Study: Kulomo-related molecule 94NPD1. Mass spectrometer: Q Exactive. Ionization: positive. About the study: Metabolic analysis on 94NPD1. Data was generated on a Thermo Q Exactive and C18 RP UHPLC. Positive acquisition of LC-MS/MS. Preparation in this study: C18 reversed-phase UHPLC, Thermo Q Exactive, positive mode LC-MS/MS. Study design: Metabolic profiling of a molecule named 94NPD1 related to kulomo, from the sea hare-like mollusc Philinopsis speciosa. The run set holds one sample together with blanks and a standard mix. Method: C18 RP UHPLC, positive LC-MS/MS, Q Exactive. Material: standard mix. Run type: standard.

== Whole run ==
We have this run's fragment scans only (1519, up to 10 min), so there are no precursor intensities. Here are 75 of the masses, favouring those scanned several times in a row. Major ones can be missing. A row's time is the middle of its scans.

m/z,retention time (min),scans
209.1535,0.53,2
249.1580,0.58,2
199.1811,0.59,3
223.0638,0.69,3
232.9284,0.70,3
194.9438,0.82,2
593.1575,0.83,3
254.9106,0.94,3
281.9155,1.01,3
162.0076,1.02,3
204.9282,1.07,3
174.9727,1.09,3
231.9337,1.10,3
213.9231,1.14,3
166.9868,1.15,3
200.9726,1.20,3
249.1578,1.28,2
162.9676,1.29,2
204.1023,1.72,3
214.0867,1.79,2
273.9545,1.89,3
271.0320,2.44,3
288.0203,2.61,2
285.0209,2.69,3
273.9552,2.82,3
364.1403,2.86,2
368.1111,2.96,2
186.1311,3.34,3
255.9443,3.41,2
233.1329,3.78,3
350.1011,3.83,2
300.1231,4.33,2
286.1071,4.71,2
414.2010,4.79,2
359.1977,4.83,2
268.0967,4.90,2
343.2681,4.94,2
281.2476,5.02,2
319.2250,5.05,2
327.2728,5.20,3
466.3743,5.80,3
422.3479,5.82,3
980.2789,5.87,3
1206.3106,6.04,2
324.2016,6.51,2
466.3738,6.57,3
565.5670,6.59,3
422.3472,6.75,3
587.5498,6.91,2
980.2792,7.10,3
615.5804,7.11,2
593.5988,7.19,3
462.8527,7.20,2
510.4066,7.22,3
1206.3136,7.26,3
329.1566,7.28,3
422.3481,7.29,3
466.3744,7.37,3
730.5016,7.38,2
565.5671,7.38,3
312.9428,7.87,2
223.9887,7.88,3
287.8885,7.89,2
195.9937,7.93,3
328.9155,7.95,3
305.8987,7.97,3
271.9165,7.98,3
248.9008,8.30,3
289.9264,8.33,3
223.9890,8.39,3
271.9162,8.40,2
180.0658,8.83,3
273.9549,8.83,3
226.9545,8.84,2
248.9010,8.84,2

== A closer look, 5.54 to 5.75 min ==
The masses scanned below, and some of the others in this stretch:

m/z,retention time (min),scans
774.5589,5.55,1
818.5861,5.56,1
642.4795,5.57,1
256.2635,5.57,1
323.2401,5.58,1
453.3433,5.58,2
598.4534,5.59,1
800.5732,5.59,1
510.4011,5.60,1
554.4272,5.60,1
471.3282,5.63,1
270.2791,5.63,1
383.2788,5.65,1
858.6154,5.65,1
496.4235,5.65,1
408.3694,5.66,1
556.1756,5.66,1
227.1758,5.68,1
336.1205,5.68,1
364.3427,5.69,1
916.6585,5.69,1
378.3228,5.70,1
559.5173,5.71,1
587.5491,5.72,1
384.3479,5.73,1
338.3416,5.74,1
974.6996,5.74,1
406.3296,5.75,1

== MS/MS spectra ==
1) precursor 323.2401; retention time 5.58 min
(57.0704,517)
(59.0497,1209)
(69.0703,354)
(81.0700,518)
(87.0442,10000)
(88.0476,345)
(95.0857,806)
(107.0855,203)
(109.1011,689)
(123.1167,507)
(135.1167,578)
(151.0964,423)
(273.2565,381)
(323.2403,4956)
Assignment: Small ions: 135.1167 C10H15+, 123.1167 C9H15+, 109.1011 C8H13+, 95.0857 C7H11+, 87.0442 C4H7O2+, 81.0700 C6H9+, 59.0497 C3H7O+, 57.0704 C4H9+.

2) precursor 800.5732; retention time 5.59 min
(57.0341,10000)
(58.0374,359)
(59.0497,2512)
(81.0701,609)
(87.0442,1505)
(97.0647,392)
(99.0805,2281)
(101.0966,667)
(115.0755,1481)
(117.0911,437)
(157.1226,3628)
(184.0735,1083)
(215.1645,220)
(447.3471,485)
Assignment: Small ions: 101.0966 C6H13O+, 87.0442 C4H7O2+, 81.0701 C6H9+, 59.0497 C3H7O+, 57.0341 C3H5O+.

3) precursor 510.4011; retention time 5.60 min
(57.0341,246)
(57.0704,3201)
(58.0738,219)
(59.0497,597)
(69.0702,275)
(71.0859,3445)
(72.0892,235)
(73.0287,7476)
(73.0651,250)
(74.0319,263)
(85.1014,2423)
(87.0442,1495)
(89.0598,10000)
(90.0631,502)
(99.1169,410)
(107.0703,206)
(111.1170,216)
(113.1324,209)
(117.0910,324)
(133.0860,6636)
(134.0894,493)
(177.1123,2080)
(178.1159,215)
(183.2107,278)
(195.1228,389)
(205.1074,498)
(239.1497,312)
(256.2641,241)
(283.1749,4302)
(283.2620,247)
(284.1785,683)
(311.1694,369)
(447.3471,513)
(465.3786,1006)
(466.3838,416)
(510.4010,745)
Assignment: Ion C26H56NO8+, likely [M+NH4]+ of C26H52O8; structure open. Confidence 0.88.
Fragment ions:
m/z 510.4010 C26H56NO8+ precursor
m/z 465.3786 C25H53O7+
m/z 283.1749 C12H27O7+
m/z 205.1074 C9H17O5+
m/z 177.1123 C8H17O4+
m/z 133.0860 C6H13O3+
m/z 99.1169 C7H15+
m/z 89.0598 C4H9O2+
m/z 87.0442 C4H7O2+
m/z 85.1014 C6H13+
m/z 73.0287 C3H5O2+
m/z 71.0859 C5H11+
m/z 59.0497 C3H7O+
m/z 57.0704 C4H9+

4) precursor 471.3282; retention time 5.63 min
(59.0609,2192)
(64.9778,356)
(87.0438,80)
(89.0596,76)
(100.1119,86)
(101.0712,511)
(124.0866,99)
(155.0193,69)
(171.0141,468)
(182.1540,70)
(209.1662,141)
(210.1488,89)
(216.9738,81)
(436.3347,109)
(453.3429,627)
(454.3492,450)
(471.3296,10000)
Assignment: Ion formula probably C24H48NaO7+. This ion alone may not settle the call.

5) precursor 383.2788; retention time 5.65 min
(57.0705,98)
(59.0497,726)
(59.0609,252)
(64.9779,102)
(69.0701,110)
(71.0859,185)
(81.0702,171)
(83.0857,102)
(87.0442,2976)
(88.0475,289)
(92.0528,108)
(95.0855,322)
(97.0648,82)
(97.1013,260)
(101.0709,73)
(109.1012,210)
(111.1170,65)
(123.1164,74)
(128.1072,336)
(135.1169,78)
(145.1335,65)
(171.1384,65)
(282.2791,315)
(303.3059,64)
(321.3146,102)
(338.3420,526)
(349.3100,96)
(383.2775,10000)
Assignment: Ion formula probably C20H40NaO5+. This ion alone may not settle the call. Confidence 0.67.
Fragment ions:
m/z 383.2775 C20H40NaO5+ precursor
m/z 109.1012 C8H13+
m/z 97.1013 C7H13+
m/z 95.0855 C7H11+
m/z 87.0442 C4H7O2+
m/z 81.0702 C6H9+
m/z 71.0859 C5H11+
m/z 59.0497 C3H7O+

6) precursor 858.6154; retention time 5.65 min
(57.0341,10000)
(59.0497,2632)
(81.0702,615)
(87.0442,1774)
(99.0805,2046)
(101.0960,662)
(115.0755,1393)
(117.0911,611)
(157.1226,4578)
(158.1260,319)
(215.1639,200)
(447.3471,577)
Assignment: Ion formula probably C43H88NO15+. Confidence 0.51.
Fragment ions:
m/z 447.3471 C28H47O4+
m/z 157.1226 C9H17O2+
m/z 117.0911 C6H13O2+
m/z 115.0755 C6H11O2+
m/z 101.0960 C6H13O+
m/z 99.0805 C6H11O+
m/z 87.0442 C4H7O2+
m/z 81.0702 C6H9+
m/z 59.0497 C3H7O+
m/z 57.0341 C3H5O+

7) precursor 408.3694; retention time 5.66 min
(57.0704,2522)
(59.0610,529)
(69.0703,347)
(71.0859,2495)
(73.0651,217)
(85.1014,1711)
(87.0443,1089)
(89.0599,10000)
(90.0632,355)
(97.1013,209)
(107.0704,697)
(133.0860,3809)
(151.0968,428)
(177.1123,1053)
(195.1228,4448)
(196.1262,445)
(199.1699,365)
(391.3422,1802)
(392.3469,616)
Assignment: Tentatively 2-[2-[2-(2-tetradecoxyethoxy)ethoxy]ethoxy]ethanol, CCCCCCCCCCCCCCOCCOCCOCCOCCO or a related isomer (C22H46O5, [M+NH4]+). Confidence 0.69. Class: Organooxygen compounds.
Fragment ions:
m/z 391.3422 C22H47O5+
m/z 195.1228 C8H19O5+
m/z 151.0968 C6H15O4+
m/z 107.0704 C4H11O3+
m/z 87.0443 C4H7O2+
m/z 85.1014 C6H13+
m/z 71.0859 C5H11+
m/z 57.0704 C4H9+

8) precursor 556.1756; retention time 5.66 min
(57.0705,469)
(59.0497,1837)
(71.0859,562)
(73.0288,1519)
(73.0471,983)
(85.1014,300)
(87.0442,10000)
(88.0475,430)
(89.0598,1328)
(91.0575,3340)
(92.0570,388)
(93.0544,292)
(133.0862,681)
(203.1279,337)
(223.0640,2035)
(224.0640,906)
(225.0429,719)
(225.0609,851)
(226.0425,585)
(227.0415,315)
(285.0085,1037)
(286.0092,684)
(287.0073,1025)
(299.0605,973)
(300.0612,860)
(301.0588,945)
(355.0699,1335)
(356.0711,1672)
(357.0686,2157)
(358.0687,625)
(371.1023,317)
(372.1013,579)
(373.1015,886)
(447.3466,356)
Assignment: Small ions: 89.0598 C4H9O2+, 87.0442 C4H7O2+, 73.0288 C3H5O2+, 71.0859 C5H11+, 59.0497 C3H7O+.

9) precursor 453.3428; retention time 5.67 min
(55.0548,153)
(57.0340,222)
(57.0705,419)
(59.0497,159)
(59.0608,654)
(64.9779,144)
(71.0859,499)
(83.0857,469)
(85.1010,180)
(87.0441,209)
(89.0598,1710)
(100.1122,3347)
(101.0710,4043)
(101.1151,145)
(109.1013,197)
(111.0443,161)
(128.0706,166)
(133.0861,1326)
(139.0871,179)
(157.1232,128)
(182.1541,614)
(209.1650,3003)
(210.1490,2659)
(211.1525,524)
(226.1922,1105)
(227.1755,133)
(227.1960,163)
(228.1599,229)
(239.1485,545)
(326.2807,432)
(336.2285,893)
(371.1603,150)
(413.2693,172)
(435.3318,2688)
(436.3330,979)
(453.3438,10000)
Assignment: Ion formula probably C24H45N4O4+. Confidence 0.78.
Fragment ions:
m/z 453.3438 C24H45N4O4+ precursor
m/z 435.3318 C24H43N4O3+
m/z 336.2285 C18H30N3O3+
m/z 326.2807 C18H36N3O2+
m/z 228.1599 C12H22NO3+
m/z 226.1922 C12H24N3O+
m/z 210.1490 C12H20NO2+
m/z 209.1650 C12H21N2O+
m/z 182.1541 C11H20NO+
m/z 139.0871 C7H11N2O+
m/z 128.0706 C6H10NO2+
m/z 109.1013 C8H13+
m/z 101.0710 C4H9N2O+
m/z 100.1122 C6H14N+
m/z 87.0441 C4H7O2+
m/z 85.1010 C6H13+
m/z 83.0857 C6H11+
m/z 71.0859 C5H11+
m/z 59.0608 C2H7N2+
m/z 57.0705 C4H9+
m/z 57.0340 C3H5O+

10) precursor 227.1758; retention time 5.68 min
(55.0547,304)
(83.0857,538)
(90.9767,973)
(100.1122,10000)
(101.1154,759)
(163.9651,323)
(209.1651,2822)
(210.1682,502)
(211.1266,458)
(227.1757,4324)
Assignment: Ion C12H23N2O2+, likely [M+H]+ of C12H22N2O2; structure open. Confidence 0.84.
Fragment ions:
m/z 227.1757 C12H23N2O2+ precursor
m/z 209.1651 C12H21N2O+
m/z 100.1122 C6H14N+
m/z 83.0857 C6H11+
Structure candidates for C12H22N2O2 [M+H]+, most likely first:
1,8-diazacyclotetradecane-2,7-dione, O=C1CCCCC(=O)NCCCCCCN1: 47%
other: 53%

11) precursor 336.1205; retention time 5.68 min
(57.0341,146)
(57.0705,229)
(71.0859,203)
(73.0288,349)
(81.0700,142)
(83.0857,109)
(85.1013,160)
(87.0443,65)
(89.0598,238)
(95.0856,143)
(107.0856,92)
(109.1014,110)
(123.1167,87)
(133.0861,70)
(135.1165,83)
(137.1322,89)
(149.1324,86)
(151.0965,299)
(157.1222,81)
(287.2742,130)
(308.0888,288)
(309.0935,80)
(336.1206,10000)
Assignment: Ion C18H19NNaO4+, likely [M+Na]+ of C18H19NO4; structure open. Confidence 0.76.
Fragment ions:
m/z 336.1206 C18H19NNaO4+ precursor
m/z 308.0888 C16H15NNaO4+
m/z 135.1165 C10H15+
m/z 123.1167 C9H15+
m/z 109.1014 C8H13+
m/z 107.0856 C8H11+
m/z 95.0856 C7H11+
m/z 87.0443 C4H7O2+
m/z 85.1013 C6H13+
m/z 83.0857 C6H11+
m/z 81.0700 C6H9+
m/z 73.0288 C3H5O2+
m/z 71.0859 C5H11+
m/z 57.0705 C4H9+
m/z 57.0341 C3H5O+
Structure candidates for C18H19NO4 [M+Na]+, most likely first:
Coumarin 314, CCOC(=O)c1cc2cc3c4c(c2oc1=O)CCCN4CCC3: 18%
other: 82%

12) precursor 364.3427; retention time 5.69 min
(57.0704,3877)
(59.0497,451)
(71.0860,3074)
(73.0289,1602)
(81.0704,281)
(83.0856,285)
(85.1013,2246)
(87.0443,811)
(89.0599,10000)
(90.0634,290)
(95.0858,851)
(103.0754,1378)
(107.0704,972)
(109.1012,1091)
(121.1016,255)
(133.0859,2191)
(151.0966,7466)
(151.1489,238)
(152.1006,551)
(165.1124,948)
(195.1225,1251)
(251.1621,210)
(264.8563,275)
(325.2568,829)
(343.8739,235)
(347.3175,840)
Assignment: Tentatively 2-[2-(2-tetradecoxyethoxy)ethoxy]ethanol, CCCCCCCCCCCCCCOCCOCCOCCO or a related isomer (C20H42O4, [M+NH4]+). Confidence 0.61. Class: Organooxygen compounds.
Fragment ions:
m/z 347.3175 C20H43O4+
m/z 165.1124 C7H17O4+
m/z 151.0966 C6H15O4+
m/z 109.1012 C8H13+
m/z 107.0704 C4H11O3+
m/z 103.0754 C5H11O2+
m/z 95.0858 C7H11+
m/z 87.0443 C4H7O2+
m/z 85.1013 C6H13+
m/z 73.0289 C3H5O2+
m/z 71.0860 C5H11+
m/z 59.0497 C3H7O+
m/z 57.0704 C4H9+

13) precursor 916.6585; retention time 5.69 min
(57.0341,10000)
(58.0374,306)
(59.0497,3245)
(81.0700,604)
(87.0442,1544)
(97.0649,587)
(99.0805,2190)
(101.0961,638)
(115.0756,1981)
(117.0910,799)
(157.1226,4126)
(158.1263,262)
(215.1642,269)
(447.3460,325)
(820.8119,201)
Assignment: Small ions: 87.0442 C4H7O2+, 81.0700 C6H9+, 59.0497 C3H7O+, 57.0341 C3H5O+.

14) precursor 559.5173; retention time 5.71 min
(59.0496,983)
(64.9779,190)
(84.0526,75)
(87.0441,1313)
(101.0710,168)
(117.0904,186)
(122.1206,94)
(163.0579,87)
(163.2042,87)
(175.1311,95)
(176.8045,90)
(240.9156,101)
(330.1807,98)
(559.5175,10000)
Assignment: Tentatively N-[2-(hexadecanoylamino)ethyl]hexadecanamide, CCCCCCCCCCCCCCCC(=O)NCCNC(=O)CCCCCCCCCCCCCCC or a related isomer (C34H68N2O2, [M+Na]+). Confidence 0.62. Class: Fatty Acyls. This ion alone may not settle the call.
Fragment ions:
m/z 559.5175 C34H68N2NaO2+ precursor
m/z 117.0904 C6H13O2+
m/z 101.0710 C4H9N2O+
m/z 87.0441 C4H7O2+
m/z 59.0496 C3H7O+

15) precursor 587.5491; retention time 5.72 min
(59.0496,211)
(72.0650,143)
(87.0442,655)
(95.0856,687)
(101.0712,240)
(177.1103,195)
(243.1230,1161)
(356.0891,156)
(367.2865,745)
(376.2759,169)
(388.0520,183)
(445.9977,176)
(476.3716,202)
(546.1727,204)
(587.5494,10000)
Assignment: Ion formula probably C36H72N2NaO2+. This ion alone may not settle the call.

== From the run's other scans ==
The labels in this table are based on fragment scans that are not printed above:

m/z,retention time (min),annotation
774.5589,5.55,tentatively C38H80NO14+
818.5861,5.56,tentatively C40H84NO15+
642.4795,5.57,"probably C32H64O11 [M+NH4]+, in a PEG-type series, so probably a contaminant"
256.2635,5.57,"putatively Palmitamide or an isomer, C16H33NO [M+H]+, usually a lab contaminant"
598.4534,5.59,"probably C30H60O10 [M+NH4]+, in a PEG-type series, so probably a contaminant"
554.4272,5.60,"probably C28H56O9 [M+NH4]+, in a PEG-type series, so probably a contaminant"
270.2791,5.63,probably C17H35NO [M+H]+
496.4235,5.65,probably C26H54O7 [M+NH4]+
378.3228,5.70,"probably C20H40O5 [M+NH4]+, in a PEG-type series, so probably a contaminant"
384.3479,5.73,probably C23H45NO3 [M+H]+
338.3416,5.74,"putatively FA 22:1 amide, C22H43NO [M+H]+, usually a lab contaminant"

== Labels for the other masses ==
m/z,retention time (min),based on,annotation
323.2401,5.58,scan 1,unknown
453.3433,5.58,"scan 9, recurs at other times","tentatively C24H45N4O4+ (perhaps background, or a peak's tail)"
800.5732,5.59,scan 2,unknown
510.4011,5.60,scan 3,"probably C26H52O8 [M+NH4]+, in a PEG-type series, so probably a contaminant"
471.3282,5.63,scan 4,tentatively C24H48NaO7+
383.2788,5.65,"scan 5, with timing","probably [M+Na]+ of the molecule that gives 378.3228 (C20H40O5), in a PEG-type series, so probably a contaminant"
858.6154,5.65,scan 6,tentatively C43H88NO15+
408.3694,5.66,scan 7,"tentatively 2-[2-[2-(2-tetradecoxyethoxy)ethoxy]ethoxy]ethanol or an isomer, C22H46O5 [M+NH4]+, usually a lab contaminant"
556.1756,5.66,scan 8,unknown
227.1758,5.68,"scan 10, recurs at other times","probably C12H22N2O2 [M+H]+ (perhaps background, or a peak's tail)"
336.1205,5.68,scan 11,probably C18H19NO4 [M+Na]+
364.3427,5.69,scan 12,"tentatively 2-[2-(2-tetradecoxyethoxy)ethoxy]ethanol or an isomer, C20H42O4 [M+NH4]+, usually a lab contaminant"
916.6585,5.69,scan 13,unknown
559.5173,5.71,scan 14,"tentatively N-[2-(hexadecanoylamino)ethyl]hexadecanamide or an isomer, C34H68N2O2 [M+Na]+, usually a lab contaminant"
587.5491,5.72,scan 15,tentatively C36H72N2NaO2+
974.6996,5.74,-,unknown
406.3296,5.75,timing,probably [M+Na]+ of the molecule that gives 384.3479 (C23H45NO3)

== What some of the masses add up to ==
- At 5.70 min, 2 masses probably come from one molecule, C20H40O5, in a PEG-type series, so probably a contaminant: 378.3228 [M+NH4]+ and 383.2788 [M+Na]+.
- At 5.73 min, 2 masses probably come from one molecule, C23H45NO3: 384.3479 [M+H]+ and 406.3296 [M+Na]+.